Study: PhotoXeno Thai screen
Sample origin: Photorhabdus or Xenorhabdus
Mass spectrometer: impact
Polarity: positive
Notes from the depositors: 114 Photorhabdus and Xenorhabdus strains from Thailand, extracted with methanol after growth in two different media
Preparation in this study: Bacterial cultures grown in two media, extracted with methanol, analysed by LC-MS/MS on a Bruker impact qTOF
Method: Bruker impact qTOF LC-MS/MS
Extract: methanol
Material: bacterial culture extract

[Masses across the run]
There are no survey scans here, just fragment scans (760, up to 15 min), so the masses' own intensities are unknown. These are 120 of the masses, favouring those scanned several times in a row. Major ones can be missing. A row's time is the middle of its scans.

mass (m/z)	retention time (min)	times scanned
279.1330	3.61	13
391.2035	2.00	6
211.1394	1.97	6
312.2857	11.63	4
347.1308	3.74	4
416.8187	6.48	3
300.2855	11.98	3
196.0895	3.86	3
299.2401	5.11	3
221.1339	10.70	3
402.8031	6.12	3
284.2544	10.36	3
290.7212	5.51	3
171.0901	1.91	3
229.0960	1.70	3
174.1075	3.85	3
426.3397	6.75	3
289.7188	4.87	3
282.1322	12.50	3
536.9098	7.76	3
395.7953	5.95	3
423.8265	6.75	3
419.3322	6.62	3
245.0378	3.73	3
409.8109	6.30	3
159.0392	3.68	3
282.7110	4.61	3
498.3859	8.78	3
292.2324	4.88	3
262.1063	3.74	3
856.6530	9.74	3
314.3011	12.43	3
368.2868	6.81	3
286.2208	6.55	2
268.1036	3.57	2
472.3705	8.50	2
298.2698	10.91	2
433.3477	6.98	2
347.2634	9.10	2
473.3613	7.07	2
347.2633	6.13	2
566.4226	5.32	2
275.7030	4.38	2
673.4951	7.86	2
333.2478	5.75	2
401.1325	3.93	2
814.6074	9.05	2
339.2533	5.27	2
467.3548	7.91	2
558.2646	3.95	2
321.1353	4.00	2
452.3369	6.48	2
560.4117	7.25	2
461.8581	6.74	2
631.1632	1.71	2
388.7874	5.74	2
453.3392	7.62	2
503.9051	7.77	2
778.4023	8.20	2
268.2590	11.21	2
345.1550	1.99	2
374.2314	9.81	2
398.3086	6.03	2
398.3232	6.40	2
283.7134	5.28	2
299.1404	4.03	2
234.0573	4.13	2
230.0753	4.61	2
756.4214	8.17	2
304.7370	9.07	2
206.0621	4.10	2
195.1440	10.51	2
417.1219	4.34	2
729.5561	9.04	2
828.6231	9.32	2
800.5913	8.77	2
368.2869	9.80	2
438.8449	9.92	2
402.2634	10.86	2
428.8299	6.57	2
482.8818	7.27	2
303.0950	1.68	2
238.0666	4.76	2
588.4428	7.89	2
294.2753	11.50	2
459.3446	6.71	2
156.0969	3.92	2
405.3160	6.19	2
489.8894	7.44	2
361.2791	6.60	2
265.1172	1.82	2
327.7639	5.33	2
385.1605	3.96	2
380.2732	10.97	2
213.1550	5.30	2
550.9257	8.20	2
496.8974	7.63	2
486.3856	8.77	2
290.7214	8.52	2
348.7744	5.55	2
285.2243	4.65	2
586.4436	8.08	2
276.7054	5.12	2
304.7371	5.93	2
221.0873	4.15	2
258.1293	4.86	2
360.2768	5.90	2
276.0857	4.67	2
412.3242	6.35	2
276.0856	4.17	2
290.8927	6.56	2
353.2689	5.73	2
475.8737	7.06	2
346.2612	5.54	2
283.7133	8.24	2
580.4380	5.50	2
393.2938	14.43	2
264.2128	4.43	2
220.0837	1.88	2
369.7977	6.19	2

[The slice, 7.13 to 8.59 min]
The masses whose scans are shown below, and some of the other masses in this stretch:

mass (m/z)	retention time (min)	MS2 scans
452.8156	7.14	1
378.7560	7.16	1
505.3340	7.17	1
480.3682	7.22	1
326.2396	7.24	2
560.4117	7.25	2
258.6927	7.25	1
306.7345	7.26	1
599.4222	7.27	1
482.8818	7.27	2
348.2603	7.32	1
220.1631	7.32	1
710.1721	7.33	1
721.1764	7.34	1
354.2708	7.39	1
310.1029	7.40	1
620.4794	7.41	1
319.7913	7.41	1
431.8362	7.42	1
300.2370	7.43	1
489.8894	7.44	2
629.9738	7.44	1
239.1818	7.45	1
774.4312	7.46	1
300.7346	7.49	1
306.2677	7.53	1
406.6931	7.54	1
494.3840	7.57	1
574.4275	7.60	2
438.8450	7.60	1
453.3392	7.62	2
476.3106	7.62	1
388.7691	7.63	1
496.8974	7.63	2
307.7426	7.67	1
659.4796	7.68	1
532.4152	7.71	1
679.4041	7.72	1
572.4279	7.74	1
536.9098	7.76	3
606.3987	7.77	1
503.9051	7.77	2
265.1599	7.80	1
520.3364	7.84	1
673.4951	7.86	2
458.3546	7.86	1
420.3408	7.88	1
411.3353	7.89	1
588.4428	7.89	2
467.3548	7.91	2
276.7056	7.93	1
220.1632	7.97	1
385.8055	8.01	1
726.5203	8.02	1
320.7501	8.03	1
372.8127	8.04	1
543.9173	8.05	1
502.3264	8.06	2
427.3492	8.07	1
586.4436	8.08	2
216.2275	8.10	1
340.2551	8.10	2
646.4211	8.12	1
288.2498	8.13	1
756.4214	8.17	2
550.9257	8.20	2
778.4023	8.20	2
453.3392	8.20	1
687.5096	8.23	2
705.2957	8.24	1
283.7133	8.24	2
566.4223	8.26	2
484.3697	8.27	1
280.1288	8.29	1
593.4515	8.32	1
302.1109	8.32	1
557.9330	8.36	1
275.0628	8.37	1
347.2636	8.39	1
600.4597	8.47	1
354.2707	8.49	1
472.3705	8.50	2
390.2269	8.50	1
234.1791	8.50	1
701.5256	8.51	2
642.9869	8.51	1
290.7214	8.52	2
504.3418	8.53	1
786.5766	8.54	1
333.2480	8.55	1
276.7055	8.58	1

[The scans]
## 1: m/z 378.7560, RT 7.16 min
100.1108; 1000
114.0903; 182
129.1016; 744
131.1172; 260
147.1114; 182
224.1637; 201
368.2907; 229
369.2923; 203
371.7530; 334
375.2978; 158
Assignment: Low-mass fragments fit 100.1108 C6H14N+.

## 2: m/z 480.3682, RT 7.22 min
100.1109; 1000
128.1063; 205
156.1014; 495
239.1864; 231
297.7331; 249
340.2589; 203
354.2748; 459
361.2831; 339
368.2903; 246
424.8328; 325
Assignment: Tentative formulas, best first: C28H50NO5+ 0.22. Low-mass fragments fit 100.1109 C6H14N+.

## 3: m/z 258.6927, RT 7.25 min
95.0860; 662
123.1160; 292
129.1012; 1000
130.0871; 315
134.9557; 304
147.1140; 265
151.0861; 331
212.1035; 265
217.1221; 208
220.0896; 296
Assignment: Unknown.

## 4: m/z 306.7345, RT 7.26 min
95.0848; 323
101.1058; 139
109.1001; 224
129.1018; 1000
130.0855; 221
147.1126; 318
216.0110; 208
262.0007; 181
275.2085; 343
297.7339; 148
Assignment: Low-mass fragments fit 101.1058 C5H13N2+.

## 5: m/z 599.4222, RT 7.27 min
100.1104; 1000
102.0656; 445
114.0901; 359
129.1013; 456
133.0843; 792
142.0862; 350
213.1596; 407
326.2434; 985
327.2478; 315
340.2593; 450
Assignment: Likely formula C33H54N6O4 ([M+H]+, ion C33H55N6O4+). Estimated probability 0.86. Likely class: Carboxylic acids and derivatives. This scan alone may not settle the call.
Assigned peaks: 213.1596 C11H21N2O2+; 142.0862 C7H12NO2+; 129.1013 C6H13N2O+; 114.0901 C6H12NO+; 102.0656 C3H8N3O+; 100.1104 C6H14N+
Possible structures for C33H54N6O4 [M+H]+ (probability): Rhabdopeptide I, CNC(C(=O)NC(C(=O)N(C)C(C(=O)N(C)C(C(=O)NCCc1c[nH]c2ccccc12)C(C)C)C(C)C)C(C)C)C(C)C: 0.43; none of these: 0.57

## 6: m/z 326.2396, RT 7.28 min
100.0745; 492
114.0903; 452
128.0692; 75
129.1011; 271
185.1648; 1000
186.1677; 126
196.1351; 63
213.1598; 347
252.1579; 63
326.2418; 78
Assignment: Tentative composition C17H32N3O3+. May be an in-source fragment. Estimated probability 0.88.
Assigned peaks: 326.2418 C17H32N3O3+ precursor; 252.1579 C14H22NO3+ (C3H10N2 lost); 213.1598 C11H21N2O2+ (C6H11NO lost); 185.1648 C10H21N2O+ (C7H11NO2 lost); 129.1011 C6H13N2O+ (C11H19NO2 lost); 128.0692 C6H10NO2+ (C11H22N2O lost); 114.0903 C6H12NO+; 100.0745 C5H10NO+

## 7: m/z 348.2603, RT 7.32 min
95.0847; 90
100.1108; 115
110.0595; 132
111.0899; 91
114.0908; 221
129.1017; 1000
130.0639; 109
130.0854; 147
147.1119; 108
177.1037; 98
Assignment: Low-mass fragments fit 100.1108 C6H14N+.

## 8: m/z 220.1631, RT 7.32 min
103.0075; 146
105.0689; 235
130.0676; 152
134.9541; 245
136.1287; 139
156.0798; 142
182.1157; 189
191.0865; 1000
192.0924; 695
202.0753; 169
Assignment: Unknown.

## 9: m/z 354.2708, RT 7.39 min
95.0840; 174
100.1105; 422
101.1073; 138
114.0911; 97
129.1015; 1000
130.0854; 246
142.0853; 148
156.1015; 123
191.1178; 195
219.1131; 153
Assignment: Low-mass fragments fit 101.1073 C5H13N2+, 100.1105 C6H14N+.

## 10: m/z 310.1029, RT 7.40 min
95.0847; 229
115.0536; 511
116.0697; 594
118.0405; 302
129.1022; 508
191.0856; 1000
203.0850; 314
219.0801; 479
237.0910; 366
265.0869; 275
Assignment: Tentative formulas, best first: C18H16NO4+ 0.11. Low-mass fragments fit 116.0697 C5H10NO2+.

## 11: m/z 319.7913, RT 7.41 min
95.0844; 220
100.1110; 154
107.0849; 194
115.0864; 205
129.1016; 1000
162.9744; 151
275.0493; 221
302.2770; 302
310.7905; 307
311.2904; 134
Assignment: Low-mass fragments fit 115.0864 C5H11N2O+, 100.1110 C6H14N+.

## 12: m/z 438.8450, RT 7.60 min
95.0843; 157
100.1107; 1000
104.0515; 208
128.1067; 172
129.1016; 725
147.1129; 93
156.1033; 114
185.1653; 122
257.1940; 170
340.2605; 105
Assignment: Low-mass fragments fit 100.1107 C6H14N+.

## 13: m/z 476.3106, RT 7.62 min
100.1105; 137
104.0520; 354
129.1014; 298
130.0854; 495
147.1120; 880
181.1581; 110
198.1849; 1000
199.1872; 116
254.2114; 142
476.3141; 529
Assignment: Likely formula C23H45N3O5S ([M+H]+, ion C23H46N3O5S+). Estimated probability 0.99. Likely class: Carboxylic acids and derivatives.
Assigned peaks: 476.3141 C23H46N3O5S+ precursor; 254.2114 C15H28NO2+; 198.1849 C12H24NO+; 181.1581 C12H21O+; 147.1120 C6H15N2O2+; 130.0854 C6H12NO2+; 129.1014 C6H13N2O+; 104.0520 C4H10NS+; 100.1105 C6H14N+
Possible structures for C23H45N3O5S [M+H]+ (probability): CCCCCCCCCC(O)CC(=O)NC(CCSC)C(=O)NC(CCCCN)C(=O)O (in silico): 0.21; none of these: 0.79

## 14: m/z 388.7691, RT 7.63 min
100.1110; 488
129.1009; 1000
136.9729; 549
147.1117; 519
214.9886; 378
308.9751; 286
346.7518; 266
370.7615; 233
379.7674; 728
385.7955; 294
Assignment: Neutral losses: H2O to 370.7615. Low-mass fragments fit 100.1110 C6H14N+.

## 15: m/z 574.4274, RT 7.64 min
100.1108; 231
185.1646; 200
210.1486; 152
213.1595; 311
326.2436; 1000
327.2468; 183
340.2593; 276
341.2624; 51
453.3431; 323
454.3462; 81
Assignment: Likely formula C32H55N5O4 ([M+H]+, ion C32H56N5O4+). Estimated probability 0.98. Likely class: Carboxylic acids and derivatives.
Assigned peaks: 213.1595 C11H21N2O2+; 210.1486 C12H20NO2+; 185.1646 C10H21N2O+; 100.1108 C6H14N+
Possible structures for C32H55N5O4 [M+H]+ (probability): CNC(C(=O)NC(C(=O)N(C)C(C(=O)N(C)C(CC(C)C)C(=O)NCCc1ccccc1)C(C)C)C(C)C)C(C)C (in silico): 0.11; Rhabdopeptide 1, CNC(CC(C)C)C(=O)N(C)C(C(=O)NC(C(=O)N(C)C(C(=O)NCCc1ccccc1)C(C)C)C(C)C)C(C)C: 0.10; CCC(C)C(C(=O)NCCc1ccccc1)N(C)C(=O)C(C(C)C)N(C)C(=O)C(NC(=O)C(NC)C(C)C)C(C)C (in silico): 0.04; CNC(CC(C)C)C(=O)NC(C(=O)N(C)C(C(=O)N(C)C(C(=O)NCCc1ccccc1)C(C)C)C(C)C)C(C)C: 0.03; none of these: 0.72

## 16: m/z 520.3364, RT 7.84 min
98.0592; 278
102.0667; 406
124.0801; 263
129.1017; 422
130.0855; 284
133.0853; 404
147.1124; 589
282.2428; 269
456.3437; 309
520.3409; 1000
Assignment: Likely formula C25H49N3O6S ([M+H]+, ion C25H50N3O6S+). Estimated probability 0.93.
Assigned peaks: 520.3409 C25H50N3O6S+ precursor; 456.3437 C24H46N3O5+ (CH4OS lost); 282.2428 C17H32NO2+; 147.1124 C6H15N2O2+; 130.0855 C6H12NO2+; 129.1017 C6H13N2O+; 102.0667 C3H8N3O+; 98.0592 C5H8NO+

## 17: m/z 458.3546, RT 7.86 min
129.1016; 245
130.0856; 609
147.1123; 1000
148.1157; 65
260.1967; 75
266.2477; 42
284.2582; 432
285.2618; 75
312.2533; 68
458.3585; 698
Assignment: Likely formula C24H47N3O5 ([M+H]+, ion C24H48N3O5+). Estimated probability 0.97.
Assigned peaks: 458.3585 C24H48N3O5+ precursor; 312.2533 C18H34NO3+ (C6H14N2O2 lost); 284.2582 C17H34NO2+ (C7H14N2O3 lost); 266.2477 C17H32NO+ (C7H16N2O4 lost); 260.1967 C12H26N3O3+ (C12H22O2 lost); 147.1123 C6H15N2O2+; 130.0856 C6H12NO2+; 129.1016 C6H13N2O+
Possible structures for C24H47N3O5 [M+H]+ (probability): CCCCCCCCCC(O)CC(=O)NC(C(=O)NC(CCCCN)C(=O)O)C(C)CC (in silico): 0.09; CCCCCCCCCC(O)CC(=O)NC(CC(C)C)C(=O)NC(CCCCN)C(=O)O (in silico): 0.06; none of these: 0.85

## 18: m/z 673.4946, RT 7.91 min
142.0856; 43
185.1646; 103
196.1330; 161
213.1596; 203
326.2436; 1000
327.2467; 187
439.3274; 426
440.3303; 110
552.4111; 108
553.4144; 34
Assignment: Likely formula C37H64N6O5 ([M+H]+, ion C37H65N6O5+). Estimated probability 0.98. Likely class: Carboxylic acids and derivatives.
Assigned peaks: 213.1596 C11H21N2O2+; 196.1330 C11H18NO2+; 185.1646 C10H21N2O+; 142.0856 C7H12NO2+
Possible structures for C37H64N6O5 [M+H]+ (probability): CNC(C(=O)NC(C(=O)N(C)C(C(=O)N(C)C(C(=O)N(C)C(C(=O)NCCc1ccccc1)C(C)C)C(C)C)C(C)C)C(C)C)C(C)C: 0.50; none of these: 0.50

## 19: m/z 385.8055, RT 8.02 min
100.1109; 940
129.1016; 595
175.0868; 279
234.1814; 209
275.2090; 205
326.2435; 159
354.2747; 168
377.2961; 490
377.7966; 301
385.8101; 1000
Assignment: Low-mass fragments fit 100.1109 C6H14N+.

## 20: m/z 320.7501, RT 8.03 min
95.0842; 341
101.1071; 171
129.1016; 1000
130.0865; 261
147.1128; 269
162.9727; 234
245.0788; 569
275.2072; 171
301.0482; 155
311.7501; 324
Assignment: Low-mass fragments fit 101.1071 C5H13N2+.

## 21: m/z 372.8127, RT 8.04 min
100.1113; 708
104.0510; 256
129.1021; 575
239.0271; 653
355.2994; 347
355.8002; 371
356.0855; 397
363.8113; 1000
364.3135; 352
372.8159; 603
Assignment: Low-mass fragments fit 100.1113 C6H14N+.

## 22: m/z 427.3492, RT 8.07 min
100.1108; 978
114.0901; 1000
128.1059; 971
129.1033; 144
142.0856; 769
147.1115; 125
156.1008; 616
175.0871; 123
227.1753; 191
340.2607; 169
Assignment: Tentative formulas, best first: C24H47N2O4+ 0.61. Top candidate: [M+H]+ of C24H46N2O4. Assuming C24H47N2O4+: assigned product ions: 227.1753 C12H23N2O2+, 175.0871 C10H11N2O+, 156.1008 C8H14NO2+, 147.1115 C6H15N2O2+, 142.0856 C7H12NO2+, 129.1033 C6H13N2O+, 128.1059 C7H14NO+, 114.0901 C6H12NO+, 100.1108 C6H14N+.

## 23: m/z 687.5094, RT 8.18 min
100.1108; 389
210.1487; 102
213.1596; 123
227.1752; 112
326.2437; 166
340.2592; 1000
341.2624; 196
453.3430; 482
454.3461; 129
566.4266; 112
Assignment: Likely formula C38H66N6O5 ([M+H]+, ion C38H67N6O5+). Estimated probability 0.94. Likely class: Carboxylic acids and derivatives.
Assigned peaks: 227.1752 C12H23N2O2+; 213.1596 C11H21N2O2+; 210.1487 C12H20NO2+; 100.1108 C6H14N+
Possible structures for C38H66N6O5 [M+H]+ (probability): CC(C)C(NC(=O)C(C(C)C)N(C)C)C(=O)N(C)C(C(=O)N(C)C(C(=O)N(C)C(C(=O)NCCc1ccccc1)C(C)C)C(C)C)C(C)C (in silico): 0.12; CNC(CC(C)C)C(=O)NC(C(=O)N(C)C(C(=O)N(C)C(C(=O)N(C)C(C(=O)NCCc1ccccc1)C(C)C)C(C)C)C(C)C)C(C)C: 0.10; none of these: 0.78

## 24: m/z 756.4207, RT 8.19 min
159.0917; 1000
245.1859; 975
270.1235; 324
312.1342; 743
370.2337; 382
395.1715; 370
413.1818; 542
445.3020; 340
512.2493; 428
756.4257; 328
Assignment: Tentatively CCC(C)C1NC(=O)C(C(C)C)NC(=O)C(C(C)O)NC(=O)C(Cc2c[nH]c3ccccc23)NC(=O)C(NC(C)=O)C(C)OC(=O)C(CC(C)C)NC1=O or a related isomer (C38H57N7O9, [M+H]+). Estimated probability 0.52. Likely class: Peptidomimetics.
Assigned peaks: 756.4257 C38H58N7O9+ precursor; 159.0917 C10H11N2+
Possible structures for C38H57N7O9 [M+H]+ (probability): CCC(C)C1NC(=O)C(C(C)C)NC(=O)C(C(C)O)NC(=O)C(Cc2c[nH]c3ccccc23)NC(=O)C(NC(C)=O)C(C)OC(=O)C(CC(C)C)NC1=O: 0.38; none of these: 0.62

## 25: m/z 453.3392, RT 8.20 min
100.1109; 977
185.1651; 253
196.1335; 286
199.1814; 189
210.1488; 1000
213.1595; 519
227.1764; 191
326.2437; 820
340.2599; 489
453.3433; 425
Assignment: Tentative composition C24H45N4O4+. Estimated probability 0.55.
Assigned peaks: 453.3433 C24H45N4O4+ precursor; 213.1595 C11H21N2O2+; 210.1488 C12H20NO2+; 199.1814 C11H23N2O+; 196.1335 C11H18NO2+; 185.1651 C10H21N2O+; 100.1109 C6H14N+

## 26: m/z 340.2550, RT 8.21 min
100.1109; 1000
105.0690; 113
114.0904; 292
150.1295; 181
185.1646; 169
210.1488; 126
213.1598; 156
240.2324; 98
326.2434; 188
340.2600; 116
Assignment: Tentative formulas, best first: C18H34N3O3+ 0.09. Low-mass fragments fit 100.1109 C6H14N+.

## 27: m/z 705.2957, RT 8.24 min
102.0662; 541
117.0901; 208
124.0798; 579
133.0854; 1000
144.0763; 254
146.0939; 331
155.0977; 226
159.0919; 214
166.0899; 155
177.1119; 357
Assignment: Likely formula C39H40N6O7 ([M+H]+, ion C39H41N6O7+). Estimated probability 0.77.
Assigned peaks: 159.0919 C10H11N2+; 146.0939 C10H12N+; 144.0763 C5H10N3O2+; 117.0901 C6H13O2+; 102.0662 C3H8N3O+

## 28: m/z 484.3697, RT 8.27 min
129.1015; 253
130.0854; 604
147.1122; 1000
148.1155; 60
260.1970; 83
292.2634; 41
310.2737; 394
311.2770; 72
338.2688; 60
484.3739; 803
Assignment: Likely formula C26H49N3O5 ([M+H]+, ion C26H50N3O5+). Estimated probability 0.85.
Assigned peaks: 484.3739 C26H50N3O5+ precursor; 338.2688 C20H36NO3+ (C6H14N2O2 lost); 310.2737 C19H36NO2+ (C7H14N2O3 lost); 292.2634 C19H34NO+ (C7H16N2O4 lost); 147.1122 C6H15N2O2+; 130.0854 C6H12NO2+; 129.1015 C6H13N2O+

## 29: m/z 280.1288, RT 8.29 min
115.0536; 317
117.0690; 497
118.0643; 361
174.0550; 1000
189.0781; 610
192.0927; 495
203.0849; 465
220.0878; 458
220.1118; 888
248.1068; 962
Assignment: Tentative formulas, best first: C18H18NO2+ 0.31.

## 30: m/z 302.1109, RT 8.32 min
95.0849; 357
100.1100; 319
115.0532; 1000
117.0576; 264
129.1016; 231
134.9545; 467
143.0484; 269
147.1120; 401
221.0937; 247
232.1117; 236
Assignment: Low-mass fragments fit 100.1100 C6H14N+.

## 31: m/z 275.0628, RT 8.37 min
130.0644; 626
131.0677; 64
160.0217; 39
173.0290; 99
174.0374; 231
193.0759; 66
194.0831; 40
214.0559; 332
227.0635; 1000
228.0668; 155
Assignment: Tentative formulas, best first: C13H11N2O5+ 0.56; C17H11N2S+ 0.43. Top candidate: [M+H]+ of C13H10N2O5.

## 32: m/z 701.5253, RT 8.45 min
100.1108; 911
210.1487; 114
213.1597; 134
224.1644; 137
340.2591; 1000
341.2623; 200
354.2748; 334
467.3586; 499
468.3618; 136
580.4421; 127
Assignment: Likely Rhabdopeptide 700.5, CNC(C(=O)N(C)C(CC(C)C)C(=O)N(C)C(C(=O)N(C)C(C(=O)N(C)C(C(=O)NCCc1ccccc1)C(C)C)C(C)C)C(C)C)C(C)C or a close isomer (C39H68N6O5, [M+H]+). Estimated probability 0.78. Likely class: Carboxylic acids and derivatives.
Assigned peaks: 224.1644 C13H22NO2+; 213.1597 C11H21N2O2+; 210.1487 C12H20NO2+; 100.1108 C6H14N+

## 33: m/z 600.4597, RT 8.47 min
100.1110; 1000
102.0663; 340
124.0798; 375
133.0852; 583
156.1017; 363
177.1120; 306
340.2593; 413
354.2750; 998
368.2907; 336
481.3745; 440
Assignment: Tentative composition C30H66NO10+. This scan alone may not settle the call. Estimated probability 0.88.
Assigned peaks: 481.3745 C25H53O8+ (C5H13NO2 lost); 177.1120 C8H17O4+; 156.1017 C8H14NO2+; 133.0852 C6H13O3+

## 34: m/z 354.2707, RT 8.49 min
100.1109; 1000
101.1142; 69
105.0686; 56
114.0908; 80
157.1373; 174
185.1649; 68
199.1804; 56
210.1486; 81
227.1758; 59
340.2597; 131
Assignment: Tentative formulas, best first: C19H36N3O3+ 0.09. Low-mass fragments fit 100.1109 C6H14N+.

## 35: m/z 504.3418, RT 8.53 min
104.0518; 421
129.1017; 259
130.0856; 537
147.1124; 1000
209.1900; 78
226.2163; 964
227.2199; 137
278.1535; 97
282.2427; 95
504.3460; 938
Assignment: Likely formula C25H49N3O5S ([M+H]+, ion C25H50N3O5S+). Estimated probability 0.99. Likely class: Polypeptides.
Assigned peaks: 504.3460 C25H50N3O5S+ precursor; 282.2427 C17H32NO2+; 278.1535 C11H24N3O3S+; 226.2163 C14H28NO+; 209.1900 C14H25O+; 147.1124 C6H15N2O2+; 130.0856 C6H12NO2+; 129.1017 C6H13N2O+; 104.0518 C4H10NS+
Possible structures for C25H49N3O5S [M+H]+ (probability): CCCCCCCCCCCC(O)CC(=O)NC(CCSC)C(=O)NC(CCCCN)C(=O)O (in silico): 0.21; none of these: 0.79

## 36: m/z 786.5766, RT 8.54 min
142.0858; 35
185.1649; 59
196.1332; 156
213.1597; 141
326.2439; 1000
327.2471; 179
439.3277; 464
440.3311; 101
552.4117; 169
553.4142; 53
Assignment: Tentatively CNC(C(=O)NC(C(=O)N(C)C(C(=O)N(C)C(C(=O)N(C)C(C(=O)N(C)C(C(=O)NCCc1ccccc1)C(C)C)C(C)C)C(C)C)C(C)C)C(C)C)C(C)C or a related isomer (C43H75N7O6, [M+H]+). Estimated probability 0.51. Likely class: Carboxylic acids and derivatives.
Assigned peaks: 213.1597 C11H21N2O2+; 196.1332 C11H18NO2+; 185.1649 C10H21N2O+
Possible structures for C43H75N7O6 [M+H]+ (probability): CNC(C(=O)NC(C(=O)N(C)C(C(=O)N(C)C(C(=O)N(C)C(C(=O)N(C)C(C(=O)NCCc1ccccc1)C(C)C)C(C)C)C(C)C)C(C)C)C(C)C)C(C)C: 0.33; CC(C)C(N)C(=O)N(C)C(C(=O)N(C)C(C(=O)N(C)C(C(=O)N(C)C(C(=O)N(C)C(C(=O)NCCc1ccccc1)C(C)C)C(C)C)C(C)C)C(C)C)C(C)C (in silico): 0.04; none of these: 0.63

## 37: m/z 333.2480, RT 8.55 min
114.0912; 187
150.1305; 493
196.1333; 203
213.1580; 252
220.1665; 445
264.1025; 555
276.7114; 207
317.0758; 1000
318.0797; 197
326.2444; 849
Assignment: Unknown.

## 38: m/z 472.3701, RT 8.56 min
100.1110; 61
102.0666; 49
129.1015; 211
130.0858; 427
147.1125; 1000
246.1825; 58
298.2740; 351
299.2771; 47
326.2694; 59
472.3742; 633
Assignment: Likely formula C25H49N3O5 ([M+H]+, ion C25H50N3O5+). Estimated probability 0.98. Likely class: Polypeptides.
Assigned peaks: 472.3742 C25H50N3O5+ precursor; 298.2740 C18H36NO2+ (C7H14N2O3 lost); 147.1125 C6H15N2O2+; 130.0858 C6H12NO2+; 129.1015 C6H13N2O+; 102.0666 C3H8N3O+; 100.1110 C6H14N+

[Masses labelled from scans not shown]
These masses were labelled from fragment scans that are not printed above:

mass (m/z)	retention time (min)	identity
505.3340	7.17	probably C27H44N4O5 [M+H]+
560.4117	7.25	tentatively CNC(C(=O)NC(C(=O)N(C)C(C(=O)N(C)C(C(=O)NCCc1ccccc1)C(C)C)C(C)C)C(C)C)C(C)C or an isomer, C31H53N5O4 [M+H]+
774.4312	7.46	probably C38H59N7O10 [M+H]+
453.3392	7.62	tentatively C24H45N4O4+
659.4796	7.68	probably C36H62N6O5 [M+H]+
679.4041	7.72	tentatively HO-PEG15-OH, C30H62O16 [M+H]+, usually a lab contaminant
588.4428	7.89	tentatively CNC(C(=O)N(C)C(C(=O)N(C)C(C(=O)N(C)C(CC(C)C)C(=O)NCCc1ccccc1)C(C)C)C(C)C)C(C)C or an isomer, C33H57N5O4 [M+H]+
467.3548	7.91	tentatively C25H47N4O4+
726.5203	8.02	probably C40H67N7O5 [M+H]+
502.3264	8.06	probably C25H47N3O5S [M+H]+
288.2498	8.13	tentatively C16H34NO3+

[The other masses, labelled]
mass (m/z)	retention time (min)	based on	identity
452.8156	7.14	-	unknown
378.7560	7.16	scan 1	unknown
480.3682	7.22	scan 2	unknown
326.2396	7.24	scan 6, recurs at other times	tentatively C17H32N3O3+ (perhaps background, or a peak's tail)
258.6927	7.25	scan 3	unknown
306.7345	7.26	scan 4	unknown
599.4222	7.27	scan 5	probably C33H54N6O4 [M+H]+
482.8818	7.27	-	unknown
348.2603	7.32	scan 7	unknown
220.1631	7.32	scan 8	unknown
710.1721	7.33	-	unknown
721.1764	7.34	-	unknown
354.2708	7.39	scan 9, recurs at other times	unknown (perhaps background, or a peak's tail)
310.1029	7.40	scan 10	unknown
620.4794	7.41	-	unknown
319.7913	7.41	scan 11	unknown
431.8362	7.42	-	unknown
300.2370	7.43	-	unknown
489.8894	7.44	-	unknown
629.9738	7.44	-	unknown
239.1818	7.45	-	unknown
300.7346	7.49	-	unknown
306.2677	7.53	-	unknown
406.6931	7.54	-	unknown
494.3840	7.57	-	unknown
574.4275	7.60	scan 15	probably C32H55N5O4 [M+H]+
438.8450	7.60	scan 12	unknown
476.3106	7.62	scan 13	probably C23H45N3O5S [M+H]+
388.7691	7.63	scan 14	unknown
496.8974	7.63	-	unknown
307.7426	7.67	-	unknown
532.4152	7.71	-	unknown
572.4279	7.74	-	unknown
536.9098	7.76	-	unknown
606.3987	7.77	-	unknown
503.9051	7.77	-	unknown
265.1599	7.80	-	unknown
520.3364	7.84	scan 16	probably C25H49N3O6S [M+H]+
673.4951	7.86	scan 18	probably C37H64N6O5 [M+H]+
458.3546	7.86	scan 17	probably C24H47N3O5 [M+H]+
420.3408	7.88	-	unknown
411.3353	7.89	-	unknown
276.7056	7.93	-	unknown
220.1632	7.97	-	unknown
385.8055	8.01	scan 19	unknown
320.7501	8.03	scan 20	unknown
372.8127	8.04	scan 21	unknown
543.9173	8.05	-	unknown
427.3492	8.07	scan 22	unknown
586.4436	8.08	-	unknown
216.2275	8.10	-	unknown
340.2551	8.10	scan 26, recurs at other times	unknown (perhaps background, or a peak's tail)
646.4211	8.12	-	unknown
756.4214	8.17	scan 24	tentatively CCC(C)C1NC(=O)C(C(C)C)NC(=O)C(C(C)O)NC(=O)C(Cc2c[nH]c3ccccc23)NC(=O)C(NC(C)=O)C(C)OC(=O)C(CC(C)C)NC1=O or an isomer, C38H57N7O9 [M+H]+
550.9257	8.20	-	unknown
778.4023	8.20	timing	probably [M+Na]+ of the molecule that gives 756.4214 (C38H57N7O9)
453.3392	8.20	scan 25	tentatively C24H45N4O4+
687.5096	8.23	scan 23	probably C38H66N6O5 [M+H]+
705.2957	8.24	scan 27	probably C39H40N6O7 [M+H]+
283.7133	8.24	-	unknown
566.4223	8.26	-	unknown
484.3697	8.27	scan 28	probably C26H49N3O5 [M+H]+
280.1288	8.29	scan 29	unknown
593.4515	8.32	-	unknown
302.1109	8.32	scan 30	unknown
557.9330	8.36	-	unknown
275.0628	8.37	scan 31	unknown
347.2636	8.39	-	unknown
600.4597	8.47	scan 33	tentatively C30H66NO10+
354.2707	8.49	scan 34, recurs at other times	unknown (perhaps background, or a peak's tail)
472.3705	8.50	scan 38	probably C25H49N3O5 [M+H]+
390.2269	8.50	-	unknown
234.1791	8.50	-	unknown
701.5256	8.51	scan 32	likely Rhabdopeptide 700.5 or an isomer, C39H68N6O5 [M+H]+
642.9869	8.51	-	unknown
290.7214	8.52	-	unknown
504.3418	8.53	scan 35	probably C25H49N3O5S [M+H]+
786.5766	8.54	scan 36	tentatively CNC(C(=O)NC(C(=O)N(C)C(C(=O)N(C)C(C(=O)N(C)C(C(=O)N(C)C(C(=O)NCCc1ccccc1)C(C)C)C(C)C)C(C)C)C(C)C)C(C)C)C(C)C or an isomer, C43H75N7O6 [M+H]+
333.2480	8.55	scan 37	unknown
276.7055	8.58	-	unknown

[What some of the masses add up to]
- At 8.17 min, 2 masses probably come from one molecule, tentatively CCC(C)C1NC(=O)C(C(C)C)NC(=O)C(C(C)O)NC(=O)C(Cc2c[nH]c3ccccc23)NC(=O)C(NC(C)=O)C(C)OC(=O)C(CC(C)C)NC1=O or an isomer (C38H57N7O9): 756.4214 [M+H]+ and 778.4023 [M+Na]+.